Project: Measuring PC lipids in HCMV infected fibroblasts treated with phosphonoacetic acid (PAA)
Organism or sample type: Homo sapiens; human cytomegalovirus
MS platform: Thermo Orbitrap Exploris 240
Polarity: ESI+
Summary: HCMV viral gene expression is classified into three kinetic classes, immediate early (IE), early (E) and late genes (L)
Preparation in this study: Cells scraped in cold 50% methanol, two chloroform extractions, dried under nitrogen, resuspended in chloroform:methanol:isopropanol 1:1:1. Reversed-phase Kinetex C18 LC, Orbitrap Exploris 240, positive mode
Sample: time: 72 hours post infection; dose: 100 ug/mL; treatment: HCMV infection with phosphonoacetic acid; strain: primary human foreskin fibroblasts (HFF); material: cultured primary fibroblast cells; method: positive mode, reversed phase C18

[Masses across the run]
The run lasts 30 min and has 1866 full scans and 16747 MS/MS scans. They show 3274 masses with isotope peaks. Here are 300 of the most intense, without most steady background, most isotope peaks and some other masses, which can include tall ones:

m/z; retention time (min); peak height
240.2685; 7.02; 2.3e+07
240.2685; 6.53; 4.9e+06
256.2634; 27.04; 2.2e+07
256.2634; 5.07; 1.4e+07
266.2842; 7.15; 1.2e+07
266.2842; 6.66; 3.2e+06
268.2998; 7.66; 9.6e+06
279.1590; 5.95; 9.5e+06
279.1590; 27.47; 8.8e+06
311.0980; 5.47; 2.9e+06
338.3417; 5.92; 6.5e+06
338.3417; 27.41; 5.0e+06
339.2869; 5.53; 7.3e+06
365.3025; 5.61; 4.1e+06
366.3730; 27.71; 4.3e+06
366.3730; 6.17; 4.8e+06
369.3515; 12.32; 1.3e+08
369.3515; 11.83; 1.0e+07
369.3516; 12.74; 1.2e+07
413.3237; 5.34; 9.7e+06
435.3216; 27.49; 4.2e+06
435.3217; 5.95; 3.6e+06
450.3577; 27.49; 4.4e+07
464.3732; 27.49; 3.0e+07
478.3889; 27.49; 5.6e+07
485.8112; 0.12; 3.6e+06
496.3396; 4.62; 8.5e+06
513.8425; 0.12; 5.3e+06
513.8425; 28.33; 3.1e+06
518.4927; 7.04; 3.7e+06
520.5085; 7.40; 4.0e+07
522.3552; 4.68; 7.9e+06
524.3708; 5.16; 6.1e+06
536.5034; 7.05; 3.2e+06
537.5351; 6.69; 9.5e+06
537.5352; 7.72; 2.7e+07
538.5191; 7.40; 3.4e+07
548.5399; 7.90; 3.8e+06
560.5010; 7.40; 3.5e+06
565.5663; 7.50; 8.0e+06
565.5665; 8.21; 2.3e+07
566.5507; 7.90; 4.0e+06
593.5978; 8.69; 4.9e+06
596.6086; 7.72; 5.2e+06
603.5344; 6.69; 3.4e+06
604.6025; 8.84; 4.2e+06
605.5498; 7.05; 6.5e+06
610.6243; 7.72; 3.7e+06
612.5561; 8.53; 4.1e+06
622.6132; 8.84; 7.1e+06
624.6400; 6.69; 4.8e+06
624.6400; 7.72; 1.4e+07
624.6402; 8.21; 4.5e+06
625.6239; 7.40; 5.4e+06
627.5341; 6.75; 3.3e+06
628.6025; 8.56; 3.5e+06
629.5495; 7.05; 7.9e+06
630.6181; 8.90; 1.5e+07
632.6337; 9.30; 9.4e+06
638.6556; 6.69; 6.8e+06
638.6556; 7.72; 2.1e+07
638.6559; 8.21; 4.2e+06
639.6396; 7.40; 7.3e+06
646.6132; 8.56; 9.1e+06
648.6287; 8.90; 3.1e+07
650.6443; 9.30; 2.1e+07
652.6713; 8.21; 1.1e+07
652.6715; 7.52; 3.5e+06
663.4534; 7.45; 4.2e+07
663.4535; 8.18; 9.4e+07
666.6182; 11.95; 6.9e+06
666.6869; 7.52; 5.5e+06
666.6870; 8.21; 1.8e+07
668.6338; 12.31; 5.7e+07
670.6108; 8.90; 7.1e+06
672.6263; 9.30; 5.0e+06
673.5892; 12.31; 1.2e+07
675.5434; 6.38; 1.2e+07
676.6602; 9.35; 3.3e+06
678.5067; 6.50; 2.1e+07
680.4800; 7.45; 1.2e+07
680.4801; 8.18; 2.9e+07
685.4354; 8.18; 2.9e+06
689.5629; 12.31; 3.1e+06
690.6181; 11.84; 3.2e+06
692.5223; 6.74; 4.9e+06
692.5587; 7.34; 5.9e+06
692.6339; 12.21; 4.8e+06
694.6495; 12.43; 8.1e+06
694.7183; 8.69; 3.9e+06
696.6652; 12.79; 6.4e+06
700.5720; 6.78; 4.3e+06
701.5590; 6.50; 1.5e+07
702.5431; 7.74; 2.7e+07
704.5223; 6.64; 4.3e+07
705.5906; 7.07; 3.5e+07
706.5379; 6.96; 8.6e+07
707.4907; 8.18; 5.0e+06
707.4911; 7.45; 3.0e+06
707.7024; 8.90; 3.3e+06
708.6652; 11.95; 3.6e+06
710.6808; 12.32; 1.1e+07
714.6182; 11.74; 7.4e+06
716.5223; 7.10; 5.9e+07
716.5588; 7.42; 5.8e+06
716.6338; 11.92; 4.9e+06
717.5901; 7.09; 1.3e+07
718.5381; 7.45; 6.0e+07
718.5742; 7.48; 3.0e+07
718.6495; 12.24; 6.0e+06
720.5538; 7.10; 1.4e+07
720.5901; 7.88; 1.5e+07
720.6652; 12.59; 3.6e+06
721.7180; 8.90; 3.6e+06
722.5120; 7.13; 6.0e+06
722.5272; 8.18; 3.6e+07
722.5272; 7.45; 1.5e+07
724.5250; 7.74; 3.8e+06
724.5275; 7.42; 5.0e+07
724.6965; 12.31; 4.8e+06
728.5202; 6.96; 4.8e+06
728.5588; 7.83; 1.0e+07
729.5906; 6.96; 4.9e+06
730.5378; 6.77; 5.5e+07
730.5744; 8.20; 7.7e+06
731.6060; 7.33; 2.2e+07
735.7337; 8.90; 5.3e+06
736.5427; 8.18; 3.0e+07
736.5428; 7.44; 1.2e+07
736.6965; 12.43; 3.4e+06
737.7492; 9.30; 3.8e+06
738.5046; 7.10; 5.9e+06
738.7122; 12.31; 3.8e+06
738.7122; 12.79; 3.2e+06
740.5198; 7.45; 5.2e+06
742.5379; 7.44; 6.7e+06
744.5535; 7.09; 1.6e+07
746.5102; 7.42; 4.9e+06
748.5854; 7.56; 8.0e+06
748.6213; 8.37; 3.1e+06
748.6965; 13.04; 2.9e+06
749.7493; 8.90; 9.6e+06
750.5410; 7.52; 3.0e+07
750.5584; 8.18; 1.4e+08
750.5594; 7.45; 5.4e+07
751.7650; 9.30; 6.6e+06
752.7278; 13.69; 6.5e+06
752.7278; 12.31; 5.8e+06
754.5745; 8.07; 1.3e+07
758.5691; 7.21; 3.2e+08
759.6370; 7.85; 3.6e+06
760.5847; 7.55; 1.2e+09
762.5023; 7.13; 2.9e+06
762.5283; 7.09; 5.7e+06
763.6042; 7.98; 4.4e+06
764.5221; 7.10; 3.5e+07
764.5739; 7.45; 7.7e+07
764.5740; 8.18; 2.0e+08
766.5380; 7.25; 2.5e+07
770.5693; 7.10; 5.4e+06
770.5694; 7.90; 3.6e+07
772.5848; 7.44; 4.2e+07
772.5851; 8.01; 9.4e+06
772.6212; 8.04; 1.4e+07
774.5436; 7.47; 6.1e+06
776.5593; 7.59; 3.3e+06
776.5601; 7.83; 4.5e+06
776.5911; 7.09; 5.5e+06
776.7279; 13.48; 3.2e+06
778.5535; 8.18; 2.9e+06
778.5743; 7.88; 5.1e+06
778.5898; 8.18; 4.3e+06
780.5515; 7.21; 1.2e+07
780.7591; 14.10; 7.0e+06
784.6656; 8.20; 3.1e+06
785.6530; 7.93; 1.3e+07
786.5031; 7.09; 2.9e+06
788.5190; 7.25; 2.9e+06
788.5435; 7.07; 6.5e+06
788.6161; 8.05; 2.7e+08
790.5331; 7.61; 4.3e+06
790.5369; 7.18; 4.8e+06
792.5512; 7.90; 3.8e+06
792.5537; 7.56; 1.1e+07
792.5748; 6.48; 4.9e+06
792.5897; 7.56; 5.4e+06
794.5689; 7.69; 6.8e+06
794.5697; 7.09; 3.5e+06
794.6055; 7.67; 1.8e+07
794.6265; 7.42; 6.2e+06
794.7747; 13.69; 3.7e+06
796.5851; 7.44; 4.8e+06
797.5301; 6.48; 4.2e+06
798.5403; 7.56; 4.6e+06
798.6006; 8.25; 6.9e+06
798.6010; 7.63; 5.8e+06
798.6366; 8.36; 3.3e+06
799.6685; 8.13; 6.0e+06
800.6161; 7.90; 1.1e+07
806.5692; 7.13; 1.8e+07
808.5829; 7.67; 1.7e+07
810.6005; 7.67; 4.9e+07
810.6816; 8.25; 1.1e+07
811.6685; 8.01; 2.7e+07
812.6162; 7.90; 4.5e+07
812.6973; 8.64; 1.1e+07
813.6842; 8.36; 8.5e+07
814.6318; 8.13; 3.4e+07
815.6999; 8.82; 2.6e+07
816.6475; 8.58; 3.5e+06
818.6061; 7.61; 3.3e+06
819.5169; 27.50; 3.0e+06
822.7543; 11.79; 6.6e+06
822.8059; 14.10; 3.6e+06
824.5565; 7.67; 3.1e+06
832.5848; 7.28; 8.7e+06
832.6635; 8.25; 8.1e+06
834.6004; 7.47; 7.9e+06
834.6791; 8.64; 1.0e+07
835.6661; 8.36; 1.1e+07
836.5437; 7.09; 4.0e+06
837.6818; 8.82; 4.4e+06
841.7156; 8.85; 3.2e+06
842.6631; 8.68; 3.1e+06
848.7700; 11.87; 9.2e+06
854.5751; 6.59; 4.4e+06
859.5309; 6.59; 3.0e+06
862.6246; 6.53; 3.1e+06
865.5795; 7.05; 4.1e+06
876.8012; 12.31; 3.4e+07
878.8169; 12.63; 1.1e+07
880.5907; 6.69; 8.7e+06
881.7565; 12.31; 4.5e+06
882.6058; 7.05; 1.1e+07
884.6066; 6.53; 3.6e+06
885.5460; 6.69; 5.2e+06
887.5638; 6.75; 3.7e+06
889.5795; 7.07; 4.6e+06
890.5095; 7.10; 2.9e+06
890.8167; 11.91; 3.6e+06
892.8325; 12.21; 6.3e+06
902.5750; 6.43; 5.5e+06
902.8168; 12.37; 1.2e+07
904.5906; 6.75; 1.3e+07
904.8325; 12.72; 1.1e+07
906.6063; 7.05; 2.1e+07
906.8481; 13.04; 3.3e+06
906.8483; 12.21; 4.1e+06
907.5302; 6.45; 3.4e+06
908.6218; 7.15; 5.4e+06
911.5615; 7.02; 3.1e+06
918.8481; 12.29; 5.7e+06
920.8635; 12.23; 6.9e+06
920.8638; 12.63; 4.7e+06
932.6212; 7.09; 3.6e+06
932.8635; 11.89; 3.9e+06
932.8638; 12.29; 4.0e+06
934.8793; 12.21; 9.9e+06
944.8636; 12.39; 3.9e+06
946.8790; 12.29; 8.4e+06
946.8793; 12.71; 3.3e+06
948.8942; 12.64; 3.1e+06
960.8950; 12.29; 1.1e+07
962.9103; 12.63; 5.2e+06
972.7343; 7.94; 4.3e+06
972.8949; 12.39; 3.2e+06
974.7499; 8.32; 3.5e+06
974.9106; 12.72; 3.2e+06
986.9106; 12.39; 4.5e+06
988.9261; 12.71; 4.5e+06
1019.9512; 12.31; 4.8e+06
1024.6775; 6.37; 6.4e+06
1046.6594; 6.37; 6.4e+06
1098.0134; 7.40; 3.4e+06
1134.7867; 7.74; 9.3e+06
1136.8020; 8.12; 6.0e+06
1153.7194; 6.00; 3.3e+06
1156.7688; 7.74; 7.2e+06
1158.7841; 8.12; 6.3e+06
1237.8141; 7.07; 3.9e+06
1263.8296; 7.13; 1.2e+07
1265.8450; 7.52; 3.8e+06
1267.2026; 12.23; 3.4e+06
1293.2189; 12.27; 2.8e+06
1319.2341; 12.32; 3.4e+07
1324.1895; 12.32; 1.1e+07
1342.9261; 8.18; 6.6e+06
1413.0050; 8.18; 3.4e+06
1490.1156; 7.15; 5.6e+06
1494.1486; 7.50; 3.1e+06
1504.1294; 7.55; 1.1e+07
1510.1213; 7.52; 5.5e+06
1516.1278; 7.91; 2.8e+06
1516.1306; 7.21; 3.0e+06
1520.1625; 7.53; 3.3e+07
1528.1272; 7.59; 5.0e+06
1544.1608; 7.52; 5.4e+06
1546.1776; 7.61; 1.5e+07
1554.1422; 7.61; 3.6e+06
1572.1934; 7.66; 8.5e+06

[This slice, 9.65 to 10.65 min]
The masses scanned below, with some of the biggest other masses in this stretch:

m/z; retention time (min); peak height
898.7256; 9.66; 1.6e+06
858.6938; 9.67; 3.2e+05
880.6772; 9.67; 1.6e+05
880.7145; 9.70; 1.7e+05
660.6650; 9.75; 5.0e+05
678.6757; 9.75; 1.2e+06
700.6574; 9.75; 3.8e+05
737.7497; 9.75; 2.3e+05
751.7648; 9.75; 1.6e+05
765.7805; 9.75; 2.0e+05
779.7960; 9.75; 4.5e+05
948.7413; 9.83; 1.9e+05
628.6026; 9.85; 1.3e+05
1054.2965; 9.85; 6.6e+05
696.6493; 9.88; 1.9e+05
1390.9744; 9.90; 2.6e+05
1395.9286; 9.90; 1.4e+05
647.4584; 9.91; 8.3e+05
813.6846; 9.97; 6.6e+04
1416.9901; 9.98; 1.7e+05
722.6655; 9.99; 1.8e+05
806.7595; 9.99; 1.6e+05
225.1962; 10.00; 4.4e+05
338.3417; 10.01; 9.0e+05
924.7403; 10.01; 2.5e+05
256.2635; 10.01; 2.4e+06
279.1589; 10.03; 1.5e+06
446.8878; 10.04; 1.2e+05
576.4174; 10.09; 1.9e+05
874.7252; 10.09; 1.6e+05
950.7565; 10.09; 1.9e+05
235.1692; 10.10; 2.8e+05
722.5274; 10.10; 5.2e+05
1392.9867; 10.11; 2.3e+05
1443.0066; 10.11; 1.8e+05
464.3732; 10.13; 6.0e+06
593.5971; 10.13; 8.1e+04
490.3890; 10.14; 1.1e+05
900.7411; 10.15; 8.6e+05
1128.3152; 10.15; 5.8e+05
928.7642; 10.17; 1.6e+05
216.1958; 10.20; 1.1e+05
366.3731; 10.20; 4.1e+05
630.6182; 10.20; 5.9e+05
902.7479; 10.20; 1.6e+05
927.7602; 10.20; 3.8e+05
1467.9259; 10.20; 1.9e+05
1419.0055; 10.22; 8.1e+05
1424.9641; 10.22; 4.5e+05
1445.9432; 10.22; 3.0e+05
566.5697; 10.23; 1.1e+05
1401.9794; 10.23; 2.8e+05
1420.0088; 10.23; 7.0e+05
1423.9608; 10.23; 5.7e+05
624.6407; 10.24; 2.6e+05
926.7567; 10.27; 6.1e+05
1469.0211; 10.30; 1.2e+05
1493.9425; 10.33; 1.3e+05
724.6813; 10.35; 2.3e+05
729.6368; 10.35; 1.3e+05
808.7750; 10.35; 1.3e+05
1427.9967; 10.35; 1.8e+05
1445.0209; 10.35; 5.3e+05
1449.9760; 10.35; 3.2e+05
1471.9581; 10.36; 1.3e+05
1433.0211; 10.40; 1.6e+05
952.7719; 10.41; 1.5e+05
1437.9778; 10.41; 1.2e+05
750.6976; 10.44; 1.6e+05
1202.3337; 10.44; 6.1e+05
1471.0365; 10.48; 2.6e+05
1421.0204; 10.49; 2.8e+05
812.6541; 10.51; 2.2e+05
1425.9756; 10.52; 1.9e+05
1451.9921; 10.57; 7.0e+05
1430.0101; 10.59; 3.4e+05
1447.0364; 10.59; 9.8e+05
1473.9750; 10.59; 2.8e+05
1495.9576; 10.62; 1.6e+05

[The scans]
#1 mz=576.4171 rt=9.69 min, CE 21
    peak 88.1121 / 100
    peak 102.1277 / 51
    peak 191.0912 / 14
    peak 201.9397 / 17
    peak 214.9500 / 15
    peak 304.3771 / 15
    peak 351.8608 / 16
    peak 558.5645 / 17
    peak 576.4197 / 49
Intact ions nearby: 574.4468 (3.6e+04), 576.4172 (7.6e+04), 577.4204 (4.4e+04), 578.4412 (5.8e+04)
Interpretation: No confident match or formula.

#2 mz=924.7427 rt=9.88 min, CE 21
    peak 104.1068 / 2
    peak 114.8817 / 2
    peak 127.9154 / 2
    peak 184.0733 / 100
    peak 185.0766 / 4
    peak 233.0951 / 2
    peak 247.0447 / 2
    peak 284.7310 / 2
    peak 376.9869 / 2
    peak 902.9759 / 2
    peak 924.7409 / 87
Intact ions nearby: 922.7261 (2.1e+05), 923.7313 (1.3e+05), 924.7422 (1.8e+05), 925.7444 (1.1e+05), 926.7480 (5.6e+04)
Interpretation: Lipid: PC 46:3 (C54H102NO8P, [M+H]+).
Annotated peaks:
m/z 184.0733 C5H15NO4P+
m/z 924.7409 C54H103NO8P+ precursor

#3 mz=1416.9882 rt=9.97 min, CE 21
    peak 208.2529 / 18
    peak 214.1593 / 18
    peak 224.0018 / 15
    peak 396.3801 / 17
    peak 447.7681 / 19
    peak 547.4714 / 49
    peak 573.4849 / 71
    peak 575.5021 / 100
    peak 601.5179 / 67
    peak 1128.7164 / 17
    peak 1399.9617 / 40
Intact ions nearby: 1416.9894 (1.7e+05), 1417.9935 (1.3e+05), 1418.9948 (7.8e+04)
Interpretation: Best ion formula, uncertain: C77H144NO17P2+. Some main peaks are unassigned, so the spectrum may be mixed.

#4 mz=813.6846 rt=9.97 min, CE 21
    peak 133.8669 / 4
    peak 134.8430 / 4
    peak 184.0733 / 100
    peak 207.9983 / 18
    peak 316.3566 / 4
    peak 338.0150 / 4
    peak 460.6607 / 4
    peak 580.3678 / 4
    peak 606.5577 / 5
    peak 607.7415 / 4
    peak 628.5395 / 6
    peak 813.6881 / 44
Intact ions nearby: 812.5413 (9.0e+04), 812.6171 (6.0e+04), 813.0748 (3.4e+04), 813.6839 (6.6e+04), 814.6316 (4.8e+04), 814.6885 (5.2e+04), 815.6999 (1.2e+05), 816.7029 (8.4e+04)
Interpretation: sphingomyelin; SM 42:2;O2; C47H93N2O6P; [M+H]+. Sum composition; the individual chains are not resolved.
Annotated peaks:
m/z 184.0733 C5H15NO4P+
m/z 606.5577 C35H77NO4P+
m/z 813.6881 C47H94N2O6P+ precursor

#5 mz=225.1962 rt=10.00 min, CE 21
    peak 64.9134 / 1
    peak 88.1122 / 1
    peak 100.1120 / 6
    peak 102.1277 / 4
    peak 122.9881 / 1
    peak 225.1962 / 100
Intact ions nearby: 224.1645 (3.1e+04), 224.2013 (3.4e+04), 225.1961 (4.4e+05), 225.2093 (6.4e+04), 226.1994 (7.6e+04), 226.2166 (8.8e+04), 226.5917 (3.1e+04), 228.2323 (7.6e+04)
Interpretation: C13H24N2O, seen as [M+H]+; assigned to Dicyclohexylurea, O=C(NC1CCCCC1)NC1CCCCC1.
Possible structures for C13H24N2O [M+H]+ (probability):
Dicyclohexylurea, O=C(NC1CCCCC1)NC1CCCCC1, p=0.92
something else, p=0.08
Annotated peaks:
m/z 88.1122 C5H14N+
m/z 100.1120 C6H14N+
m/z 102.1277 C6H16N+
m/z 225.1962 C13H25N2O+ precursor

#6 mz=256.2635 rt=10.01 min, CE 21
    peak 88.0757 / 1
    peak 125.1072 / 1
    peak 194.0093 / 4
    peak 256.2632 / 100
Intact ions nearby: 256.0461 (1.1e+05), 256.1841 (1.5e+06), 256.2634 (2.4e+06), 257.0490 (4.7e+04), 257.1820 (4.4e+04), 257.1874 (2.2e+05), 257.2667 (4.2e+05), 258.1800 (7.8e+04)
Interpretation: Ion formula C16H34NO+; adduct and structure open. Possibly formed in the source.

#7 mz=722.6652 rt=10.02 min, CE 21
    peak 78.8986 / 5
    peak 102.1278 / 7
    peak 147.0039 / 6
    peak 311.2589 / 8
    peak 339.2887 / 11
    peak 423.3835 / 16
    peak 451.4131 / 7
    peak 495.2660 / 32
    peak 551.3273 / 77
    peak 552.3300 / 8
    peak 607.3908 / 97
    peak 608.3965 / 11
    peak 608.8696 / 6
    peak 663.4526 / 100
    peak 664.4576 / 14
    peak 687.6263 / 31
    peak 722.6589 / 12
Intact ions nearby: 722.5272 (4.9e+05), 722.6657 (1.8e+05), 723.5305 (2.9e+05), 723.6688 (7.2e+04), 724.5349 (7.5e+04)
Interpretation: Best ion formula, uncertain: C45H88NO5+. The spectrum may be mixed.

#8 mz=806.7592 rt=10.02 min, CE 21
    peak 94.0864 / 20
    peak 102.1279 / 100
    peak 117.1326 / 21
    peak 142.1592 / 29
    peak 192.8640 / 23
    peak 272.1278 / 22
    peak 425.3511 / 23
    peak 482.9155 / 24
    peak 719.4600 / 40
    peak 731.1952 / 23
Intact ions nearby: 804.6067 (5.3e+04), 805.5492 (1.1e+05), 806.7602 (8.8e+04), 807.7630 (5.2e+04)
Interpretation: No confident match or formula.

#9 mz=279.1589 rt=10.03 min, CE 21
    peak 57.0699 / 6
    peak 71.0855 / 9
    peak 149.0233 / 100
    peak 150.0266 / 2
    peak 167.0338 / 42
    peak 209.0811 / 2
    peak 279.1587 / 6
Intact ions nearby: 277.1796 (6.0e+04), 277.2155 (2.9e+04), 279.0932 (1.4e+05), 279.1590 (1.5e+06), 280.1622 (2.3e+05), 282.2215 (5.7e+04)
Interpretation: [M+H]+ of C16H22O4; best candidate, uncertain: MEHP, CCCCC(CC)COC(=O)c1ccccc1C(=O)O.
Possible structures for C16H22O4 [M+H]+ (probability):
MEHP, CCCCC(CC)COC(=O)c1ccccc1C(=O)O, p=0.67
Octyl hydrogen phthalate, CCCCCCCCOC(=O)c1ccccc1C(=O)O, p=0.04
something else, p=0.29
Annotated peaks:
m/z 57.0699 C4H9+
m/z 71.0855 C5H11+
m/z 149.0233 C8H5O3+
m/z 167.0338 C8H7O4+
m/z 279.1587 C16H23O4+ precursor

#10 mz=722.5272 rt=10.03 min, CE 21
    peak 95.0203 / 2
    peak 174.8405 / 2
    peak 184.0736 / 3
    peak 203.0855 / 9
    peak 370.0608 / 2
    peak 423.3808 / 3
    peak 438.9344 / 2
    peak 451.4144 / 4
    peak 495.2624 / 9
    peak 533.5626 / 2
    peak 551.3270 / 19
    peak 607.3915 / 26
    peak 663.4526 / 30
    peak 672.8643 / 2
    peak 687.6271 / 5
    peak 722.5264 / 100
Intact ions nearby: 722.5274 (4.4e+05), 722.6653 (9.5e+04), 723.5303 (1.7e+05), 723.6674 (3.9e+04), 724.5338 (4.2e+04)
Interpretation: Mass differences fit C3H9N to 663.4526.

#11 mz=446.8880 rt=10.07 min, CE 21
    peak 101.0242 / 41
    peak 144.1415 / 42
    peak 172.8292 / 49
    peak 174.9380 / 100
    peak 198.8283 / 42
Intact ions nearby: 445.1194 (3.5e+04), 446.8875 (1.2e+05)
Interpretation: Reads as inorganic or metal-containing ion.

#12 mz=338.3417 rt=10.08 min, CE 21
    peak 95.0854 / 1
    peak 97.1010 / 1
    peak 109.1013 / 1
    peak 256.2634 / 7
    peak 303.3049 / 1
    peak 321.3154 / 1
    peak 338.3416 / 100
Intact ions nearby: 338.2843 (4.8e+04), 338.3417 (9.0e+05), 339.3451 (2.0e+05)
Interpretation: Likely formula C22H43NO ([M+H]+, ion C22H44NO+).
Possible structures for C22H43NO [M+H]+ (probability):
N-cyclohexylhexadecanamide, CCCCCCCCCCCCCCCC(=O)NC1CCCCC1, p=0.11
something else, p=0.89
Annotated peaks:
m/z 95.0854 C7H11+
m/z 97.1010 C7H13+
m/z 109.1013 C8H13+
m/z 256.2634 C16H34NO+ (loss of C6H10)
m/z 303.3049 C22H39+ (loss of H2O + NH3)
m/z 321.3154 C22H41O+ (loss of NH3)
m/z 338.3416 C22H44NO+ precursor

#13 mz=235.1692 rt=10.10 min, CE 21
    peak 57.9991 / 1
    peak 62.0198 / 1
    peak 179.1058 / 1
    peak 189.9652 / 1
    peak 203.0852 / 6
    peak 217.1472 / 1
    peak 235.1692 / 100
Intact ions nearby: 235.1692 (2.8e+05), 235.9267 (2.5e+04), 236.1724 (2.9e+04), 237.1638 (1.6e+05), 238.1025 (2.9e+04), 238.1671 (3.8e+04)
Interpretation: Best ion formula, uncertain: C15H23O2+. A better scan would help confirm this.

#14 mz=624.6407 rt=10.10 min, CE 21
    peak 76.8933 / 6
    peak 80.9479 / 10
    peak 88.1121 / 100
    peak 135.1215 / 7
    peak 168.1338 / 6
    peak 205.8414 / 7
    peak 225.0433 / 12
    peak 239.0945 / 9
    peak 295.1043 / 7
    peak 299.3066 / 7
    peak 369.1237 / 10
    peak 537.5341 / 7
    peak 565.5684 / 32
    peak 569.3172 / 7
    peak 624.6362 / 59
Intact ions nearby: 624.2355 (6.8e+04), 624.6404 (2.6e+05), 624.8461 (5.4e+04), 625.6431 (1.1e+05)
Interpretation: Mass differences fit C3H9N to 565.5684.

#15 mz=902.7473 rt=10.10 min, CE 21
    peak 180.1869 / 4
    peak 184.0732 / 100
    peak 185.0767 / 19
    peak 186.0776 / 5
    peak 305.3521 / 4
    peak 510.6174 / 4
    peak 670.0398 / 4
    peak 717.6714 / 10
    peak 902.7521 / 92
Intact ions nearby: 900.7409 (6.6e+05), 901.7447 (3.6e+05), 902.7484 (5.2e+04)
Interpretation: Tentatively the lipid PC 44:1 (C52H102NO8P, [M+H]+). What was isolated is the M+2 isotope of that ion.

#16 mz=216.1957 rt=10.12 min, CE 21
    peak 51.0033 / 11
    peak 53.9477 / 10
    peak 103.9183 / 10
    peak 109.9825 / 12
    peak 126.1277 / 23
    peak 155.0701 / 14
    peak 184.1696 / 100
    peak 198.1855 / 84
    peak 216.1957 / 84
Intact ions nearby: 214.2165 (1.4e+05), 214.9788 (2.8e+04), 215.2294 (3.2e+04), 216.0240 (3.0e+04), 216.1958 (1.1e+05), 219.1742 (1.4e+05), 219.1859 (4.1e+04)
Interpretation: Likely formula C12H25NO2 ([M+H]+, ion C12H26NO2+).
Annotated peaks:
m/z 126.1277 C8H16N+ (loss of C4H10O2)
m/z 184.1696 C11H22NO+ (loss of CH4O)
m/z 198.1855 C12H24NO+ (loss of H2O)
m/z 216.1957 C12H26NO2+ precursor

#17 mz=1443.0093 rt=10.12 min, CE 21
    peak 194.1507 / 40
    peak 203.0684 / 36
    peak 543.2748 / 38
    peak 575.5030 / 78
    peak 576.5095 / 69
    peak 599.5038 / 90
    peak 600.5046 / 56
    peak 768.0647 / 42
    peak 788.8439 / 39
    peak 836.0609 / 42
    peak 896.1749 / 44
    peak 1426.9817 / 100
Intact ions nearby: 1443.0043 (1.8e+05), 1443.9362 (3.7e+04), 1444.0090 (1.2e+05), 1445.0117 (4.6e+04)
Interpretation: Best ion formula, uncertain: C79H146NO17P2+. A better scan would help confirm this. Some main peaks are unassigned, so the spectrum may be mixed.

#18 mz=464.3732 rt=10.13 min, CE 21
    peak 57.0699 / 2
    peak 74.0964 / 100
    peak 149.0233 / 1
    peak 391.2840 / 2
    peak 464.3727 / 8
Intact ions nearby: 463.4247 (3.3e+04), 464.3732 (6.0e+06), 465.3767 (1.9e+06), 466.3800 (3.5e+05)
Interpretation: Best ion formula, uncertain: C28H50NO4+.
Annotated peaks:
m/z 74.0964 C4H12N+
m/z 464.3727 C28H50NO4+ precursor

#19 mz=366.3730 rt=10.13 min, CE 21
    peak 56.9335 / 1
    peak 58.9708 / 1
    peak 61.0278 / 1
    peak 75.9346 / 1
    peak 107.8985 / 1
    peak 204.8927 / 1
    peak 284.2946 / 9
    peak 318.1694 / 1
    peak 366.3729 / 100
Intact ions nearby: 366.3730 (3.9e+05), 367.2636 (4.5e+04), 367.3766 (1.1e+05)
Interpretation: Best ion formula, uncertain: C24H48NO+.
Possible structures for C24H47NO [M+H]+ (probability):
N-cyclohexyloctadecanamide, CCCCCCCCCCCCCCCCCC(=O)NC1CCCCC1, p=0.13
something else, p=0.87
Annotated peaks:
m/z 284.2946 C18H38NO+ (loss of C6H10)
m/z 366.3729 C24H48NO+ precursor

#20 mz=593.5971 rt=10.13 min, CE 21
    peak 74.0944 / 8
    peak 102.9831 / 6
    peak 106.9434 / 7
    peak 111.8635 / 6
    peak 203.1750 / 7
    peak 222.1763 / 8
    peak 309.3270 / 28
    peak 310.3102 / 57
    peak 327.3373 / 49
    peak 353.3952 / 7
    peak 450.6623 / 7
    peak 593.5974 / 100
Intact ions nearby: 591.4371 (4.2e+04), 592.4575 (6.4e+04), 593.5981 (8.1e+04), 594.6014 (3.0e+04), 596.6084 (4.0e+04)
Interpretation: Tentatively CCCCCCCCCCCCCCCCCC(=O)NCCNC(=O)CCCCCCCCCCCCCCCCC or a related isomer (C38H76N2O2, [M+H]+).
Possible structures for C38H76N2O2 [M+H]+ (probability):
CCCCCCCCCCCCCCCCCC(=O)NCCNC(=O)CCCCCCCCCCCCCCCCC, p=0.39
something else, p=0.61
Annotated peaks:
m/z 203.1750 C10H23N2O2+
m/z 309.3270 C20H41N2+
m/z 310.3102 C20H40NO+
m/z 327.3373 C20H43N2O+
m/z 593.5974 C38H77N2O2+ precursor

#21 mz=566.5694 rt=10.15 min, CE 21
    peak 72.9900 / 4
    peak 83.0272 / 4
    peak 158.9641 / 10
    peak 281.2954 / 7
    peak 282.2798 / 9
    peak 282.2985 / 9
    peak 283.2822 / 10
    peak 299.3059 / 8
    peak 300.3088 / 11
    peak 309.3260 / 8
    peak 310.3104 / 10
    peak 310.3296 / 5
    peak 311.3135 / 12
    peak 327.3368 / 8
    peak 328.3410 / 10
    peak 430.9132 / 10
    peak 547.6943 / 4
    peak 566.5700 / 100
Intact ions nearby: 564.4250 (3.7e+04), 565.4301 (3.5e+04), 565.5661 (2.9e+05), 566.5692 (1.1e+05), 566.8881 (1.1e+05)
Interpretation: Ion formula C36H73N2O2+; adduct and structure open. What was isolated is the M+1 isotope of that ion.

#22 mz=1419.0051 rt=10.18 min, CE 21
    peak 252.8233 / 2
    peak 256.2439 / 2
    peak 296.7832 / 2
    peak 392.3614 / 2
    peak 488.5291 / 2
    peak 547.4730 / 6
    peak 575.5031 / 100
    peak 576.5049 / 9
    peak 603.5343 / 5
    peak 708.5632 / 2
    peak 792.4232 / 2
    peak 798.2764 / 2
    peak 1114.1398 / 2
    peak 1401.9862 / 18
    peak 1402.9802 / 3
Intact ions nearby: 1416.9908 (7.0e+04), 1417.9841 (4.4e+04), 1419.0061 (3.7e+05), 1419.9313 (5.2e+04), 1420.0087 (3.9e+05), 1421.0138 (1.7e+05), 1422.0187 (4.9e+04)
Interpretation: Best ion formula, uncertain: C77H146NO17P2+. Some main peaks are unassigned, so the spectrum may be mixed.

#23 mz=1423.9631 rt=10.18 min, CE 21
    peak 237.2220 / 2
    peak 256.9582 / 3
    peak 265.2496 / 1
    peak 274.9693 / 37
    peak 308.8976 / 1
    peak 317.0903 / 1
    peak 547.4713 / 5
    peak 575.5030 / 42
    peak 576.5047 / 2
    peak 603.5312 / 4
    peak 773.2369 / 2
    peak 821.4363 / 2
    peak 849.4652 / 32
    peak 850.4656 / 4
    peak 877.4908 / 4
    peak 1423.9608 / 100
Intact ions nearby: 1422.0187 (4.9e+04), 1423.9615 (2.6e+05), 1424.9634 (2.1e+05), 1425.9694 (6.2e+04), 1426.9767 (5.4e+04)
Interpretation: Appears at about the same time as scan 22, and the two masses fit one molecule, C77H142O17P2, as [M+NH4]+ there and [M+Na]+ here. That would make the ion C77H142NaO17P2+.

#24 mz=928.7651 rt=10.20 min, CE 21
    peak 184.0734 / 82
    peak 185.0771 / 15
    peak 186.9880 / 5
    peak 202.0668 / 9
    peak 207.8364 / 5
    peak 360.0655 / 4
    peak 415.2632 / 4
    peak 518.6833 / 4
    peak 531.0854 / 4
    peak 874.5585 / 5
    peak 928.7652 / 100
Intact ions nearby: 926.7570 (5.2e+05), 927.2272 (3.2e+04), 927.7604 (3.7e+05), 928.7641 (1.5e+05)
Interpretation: Tentatively the lipid PC 46:2 (C54H104NO8P, [M+H]+). What was isolated is the M+2 isotope of that ion.

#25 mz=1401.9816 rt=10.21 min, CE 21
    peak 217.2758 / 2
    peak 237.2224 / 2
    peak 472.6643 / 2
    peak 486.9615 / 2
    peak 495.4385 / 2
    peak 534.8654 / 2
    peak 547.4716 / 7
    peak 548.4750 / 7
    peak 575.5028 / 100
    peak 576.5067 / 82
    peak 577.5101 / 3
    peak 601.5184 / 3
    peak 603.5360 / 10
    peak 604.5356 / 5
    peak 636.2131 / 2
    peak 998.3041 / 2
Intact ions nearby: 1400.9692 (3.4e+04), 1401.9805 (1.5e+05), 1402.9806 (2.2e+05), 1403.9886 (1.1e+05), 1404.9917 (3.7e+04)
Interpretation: Elutes with scan 22, and together they fit one molecule, C77H142O17P2, as [M+NH4]+ there and [M+H]+ here. So this ion is probably C77H143O17P2+.

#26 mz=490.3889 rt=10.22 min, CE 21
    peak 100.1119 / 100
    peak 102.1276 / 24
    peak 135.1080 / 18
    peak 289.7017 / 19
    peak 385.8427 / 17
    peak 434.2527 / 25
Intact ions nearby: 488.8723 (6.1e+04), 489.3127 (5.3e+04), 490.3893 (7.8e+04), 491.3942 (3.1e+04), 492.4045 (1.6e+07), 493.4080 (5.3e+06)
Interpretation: Best ion formula, uncertain: C30H52NO4+. A better scan would help confirm this.
Annotated peaks:
m/z 100.1119 C6H14N+
m/z 102.1276 C6H16N+

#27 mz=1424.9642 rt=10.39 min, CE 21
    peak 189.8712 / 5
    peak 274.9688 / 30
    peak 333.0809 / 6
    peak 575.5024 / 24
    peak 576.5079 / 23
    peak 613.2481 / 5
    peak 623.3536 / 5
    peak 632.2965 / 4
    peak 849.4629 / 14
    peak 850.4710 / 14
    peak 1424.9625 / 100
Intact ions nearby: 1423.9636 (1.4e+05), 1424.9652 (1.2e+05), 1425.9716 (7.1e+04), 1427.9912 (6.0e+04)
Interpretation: Best ion formula, uncertain: C77H142NaO17P2+. What was isolated is the M+1 isotope of that ion.

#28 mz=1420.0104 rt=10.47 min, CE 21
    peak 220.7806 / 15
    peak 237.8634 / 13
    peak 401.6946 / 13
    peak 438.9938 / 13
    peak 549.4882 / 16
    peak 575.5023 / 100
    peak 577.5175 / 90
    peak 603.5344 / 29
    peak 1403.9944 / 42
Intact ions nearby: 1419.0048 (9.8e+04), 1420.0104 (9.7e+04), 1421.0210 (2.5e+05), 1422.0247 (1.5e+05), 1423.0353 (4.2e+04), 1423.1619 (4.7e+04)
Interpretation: Best ion formula, uncertain: C77H146NO17P2+. What was isolated is the M+1 isotope of that ion.

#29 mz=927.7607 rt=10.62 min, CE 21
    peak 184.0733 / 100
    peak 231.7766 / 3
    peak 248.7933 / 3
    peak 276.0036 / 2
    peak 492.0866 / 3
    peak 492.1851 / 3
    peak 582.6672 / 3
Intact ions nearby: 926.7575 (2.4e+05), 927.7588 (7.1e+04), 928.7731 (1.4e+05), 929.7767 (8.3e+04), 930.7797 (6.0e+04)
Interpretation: Likely the lipid PC 46:2 (C54H104NO8P, [M+H]+). What was isolated is the M+1 isotope of that ion.

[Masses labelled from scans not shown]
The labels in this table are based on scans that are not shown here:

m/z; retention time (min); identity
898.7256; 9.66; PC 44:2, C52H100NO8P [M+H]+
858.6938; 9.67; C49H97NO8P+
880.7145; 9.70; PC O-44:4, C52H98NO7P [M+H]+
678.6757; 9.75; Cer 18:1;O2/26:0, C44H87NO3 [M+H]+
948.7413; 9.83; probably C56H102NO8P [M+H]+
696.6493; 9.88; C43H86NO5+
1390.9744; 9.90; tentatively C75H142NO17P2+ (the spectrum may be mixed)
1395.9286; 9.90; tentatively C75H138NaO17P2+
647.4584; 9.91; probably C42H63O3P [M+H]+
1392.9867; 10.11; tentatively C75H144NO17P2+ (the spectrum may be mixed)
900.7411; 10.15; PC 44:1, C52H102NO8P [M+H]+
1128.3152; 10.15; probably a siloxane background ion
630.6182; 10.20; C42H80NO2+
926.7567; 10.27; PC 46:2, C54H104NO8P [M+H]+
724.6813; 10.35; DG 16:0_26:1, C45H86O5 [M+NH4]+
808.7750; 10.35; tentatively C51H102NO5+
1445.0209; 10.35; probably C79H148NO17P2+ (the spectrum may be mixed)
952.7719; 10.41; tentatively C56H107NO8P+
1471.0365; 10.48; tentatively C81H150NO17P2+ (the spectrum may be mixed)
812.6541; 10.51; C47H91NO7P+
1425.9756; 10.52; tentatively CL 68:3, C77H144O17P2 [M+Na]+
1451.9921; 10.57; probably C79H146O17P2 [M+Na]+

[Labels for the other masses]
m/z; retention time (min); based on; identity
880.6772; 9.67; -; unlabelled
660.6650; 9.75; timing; probably [M+H-H2O]+ of the molecule that gives 678.6757 (Cer 18:1;O2/26:0)
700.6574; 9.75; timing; probably [M+Na]+ of the molecule that gives 678.6757 (Cer 18:1;O2/26:0)
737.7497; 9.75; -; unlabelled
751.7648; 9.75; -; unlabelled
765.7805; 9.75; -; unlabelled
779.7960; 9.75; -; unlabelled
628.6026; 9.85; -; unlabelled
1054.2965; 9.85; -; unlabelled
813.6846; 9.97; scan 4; SM 42:2;O2, C47H93N2O6P [M+H]+
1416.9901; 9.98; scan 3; tentatively C77H144NO17P2+ (the spectrum may be mixed)
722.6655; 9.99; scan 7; tentatively C45H88NO5+ (the spectrum may be mixed)
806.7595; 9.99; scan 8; unlabelled
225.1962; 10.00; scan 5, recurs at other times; Dicyclohexylurea, C13H24N2O [M+H]+, usually a lab contaminant (perhaps background, or a peak's tail)
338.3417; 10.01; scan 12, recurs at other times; probably C22H43NO [M+H]+ (perhaps background, or a peak's tail)
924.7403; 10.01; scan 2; PC 46:3, C54H102NO8P [M+H]+
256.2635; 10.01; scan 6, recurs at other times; probably C16H34NO+ (perhaps background, or a peak's tail)
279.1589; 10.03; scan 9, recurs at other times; tentatively MEHP, C16H22O4 [M+H]+, usually a lab contaminant (perhaps background, or a peak's tail)
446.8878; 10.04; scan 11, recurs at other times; probably an inorganic or metal-containing ion (perhaps background, or a peak's tail)
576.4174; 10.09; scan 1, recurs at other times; unlabelled (perhaps background, or a peak's tail)
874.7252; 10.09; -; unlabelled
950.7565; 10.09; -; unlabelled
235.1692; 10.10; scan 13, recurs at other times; tentatively C15H23O2+ (perhaps background, or a peak's tail)
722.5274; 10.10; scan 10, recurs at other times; unlabelled (perhaps background, or a peak's tail)
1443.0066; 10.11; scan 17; tentatively C79H146NO17P2+ (the spectrum may be mixed)
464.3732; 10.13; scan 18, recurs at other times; tentatively C28H50NO4+ (perhaps background, or a peak's tail)
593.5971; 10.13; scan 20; tentatively CCCCCCCCCCCCCCCCCC(=O)NCCNC(=O)CCCCCCCCCCCCCCCCC or an isomer, C38H76N2O2 [M+H]+, usually a lab contaminant
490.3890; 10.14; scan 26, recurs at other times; tentatively C30H52NO4+ (perhaps background, or a peak's tail)
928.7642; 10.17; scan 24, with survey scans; probably an isotope peak of 926.7567
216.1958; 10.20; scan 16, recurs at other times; probably C12H25NO2 [M+H]+ (perhaps background, or a peak's tail)
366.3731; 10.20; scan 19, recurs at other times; tentatively C24H48NO+ (perhaps background, or a peak's tail)
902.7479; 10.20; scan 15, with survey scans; probably an isotope peak of 900.7411
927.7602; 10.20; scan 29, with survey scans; probably an isotope peak of 926.7567
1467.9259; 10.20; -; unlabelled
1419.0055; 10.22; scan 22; tentatively C77H146NO17P2+ (the spectrum may be mixed), which with 1401.9794, 1423.9608 and 1445.9432 fits [M+NH4]+ of C77H142O17P2
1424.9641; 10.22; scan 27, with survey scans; probably an isotope peak of 1423.9608
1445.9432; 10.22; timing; probably [M+2Na-H]+ of the molecule that gives 1419.0055 (tentatively C77H142O17P2)
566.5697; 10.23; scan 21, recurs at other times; perhaps an isotope peak of C36H73N2O2+ (perhaps background, or a peak's tail)
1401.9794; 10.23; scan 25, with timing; probably [M+H]+ of the molecule that gives 1419.0055 (tentatively C77H142O17P2)
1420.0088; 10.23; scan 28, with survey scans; probably an isotope peak of 1419.0055
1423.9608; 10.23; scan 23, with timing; probably [M+Na]+ of the molecule that gives 1419.0055 (tentatively C77H142O17P2)
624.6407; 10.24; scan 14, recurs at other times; unlabelled (perhaps background, or a peak's tail)
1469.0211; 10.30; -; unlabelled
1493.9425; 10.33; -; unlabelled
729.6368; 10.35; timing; probably [M+Na]+ of the molecule that gives 724.6813 (DG 16:0_26:1)
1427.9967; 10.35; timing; probably [M+H]+ of the molecule that gives 1445.0209 (C79H144O17P2)
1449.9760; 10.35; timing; probably [M+Na]+ of the molecule that gives 1445.0209 (C79H144O17P2)
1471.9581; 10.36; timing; probably [M+2Na-H]+ of the molecule that gives 1445.0209 (C79H144O17P2)
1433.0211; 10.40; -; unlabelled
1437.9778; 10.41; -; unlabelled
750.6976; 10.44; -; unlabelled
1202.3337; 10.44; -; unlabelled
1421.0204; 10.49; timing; probably [M+NH4]+ of the molecule that gives 1425.9756 (tentatively CL 68:3)
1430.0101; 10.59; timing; probably [M+H]+ of the molecule that gives 1451.9921 (C79H146O17P2)
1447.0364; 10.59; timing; probably [M+NH4]+ of the molecule that gives 1451.9921 (C79H146O17P2)
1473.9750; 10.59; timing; probably [M+2Na-H]+ of the molecule that gives 1451.9921 (C79H146O17P2)
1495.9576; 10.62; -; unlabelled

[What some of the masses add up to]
- At 9.75 min, 3 masses probably come from one molecule, Cer 18:1;O2/26:0 (C44H87NO3): 678.6757 [M+H]+, 700.6574 [M+Na]+ and 660.6650 [M+H-H2O]+.
- At 10.22 min, 4 masses probably come from one molecule, C77H142O17P2: 1419.0055 [M+NH4]+, 1401.9794 [M+H]+, 1423.9608 [M+Na]+ and 1445.9432 [M+2Na-H]+.
- At 10.35 min, 2 masses probably come from one molecule, DG 16:0_26:1 (C45H86O5): 724.6813 [M+NH4]+ and 729.6368 [M+Na]+.
- At 10.35 min, 4 masses probably come from one molecule, C79H144O17P2: 1445.0209 [M+NH4]+, 1427.9967 [M+H]+, 1449.9760 [M+Na]+ and 1471.9581 [M+2Na-H]+.
- At 10.52 min, 2 masses probably come from one molecule, tentatively CL 68:3 (C77H144O17P2): 1425.9756 [M+Na]+ and 1421.0204 [M+NH4]+.
- At 10.57 min, 4 masses probably come from one molecule, C79H146O17P2: 1451.9921 [M+Na]+, 1430.0101 [M+H]+, 1447.0364 [M+NH4]+ and 1473.9750 [M+2Na-H]+.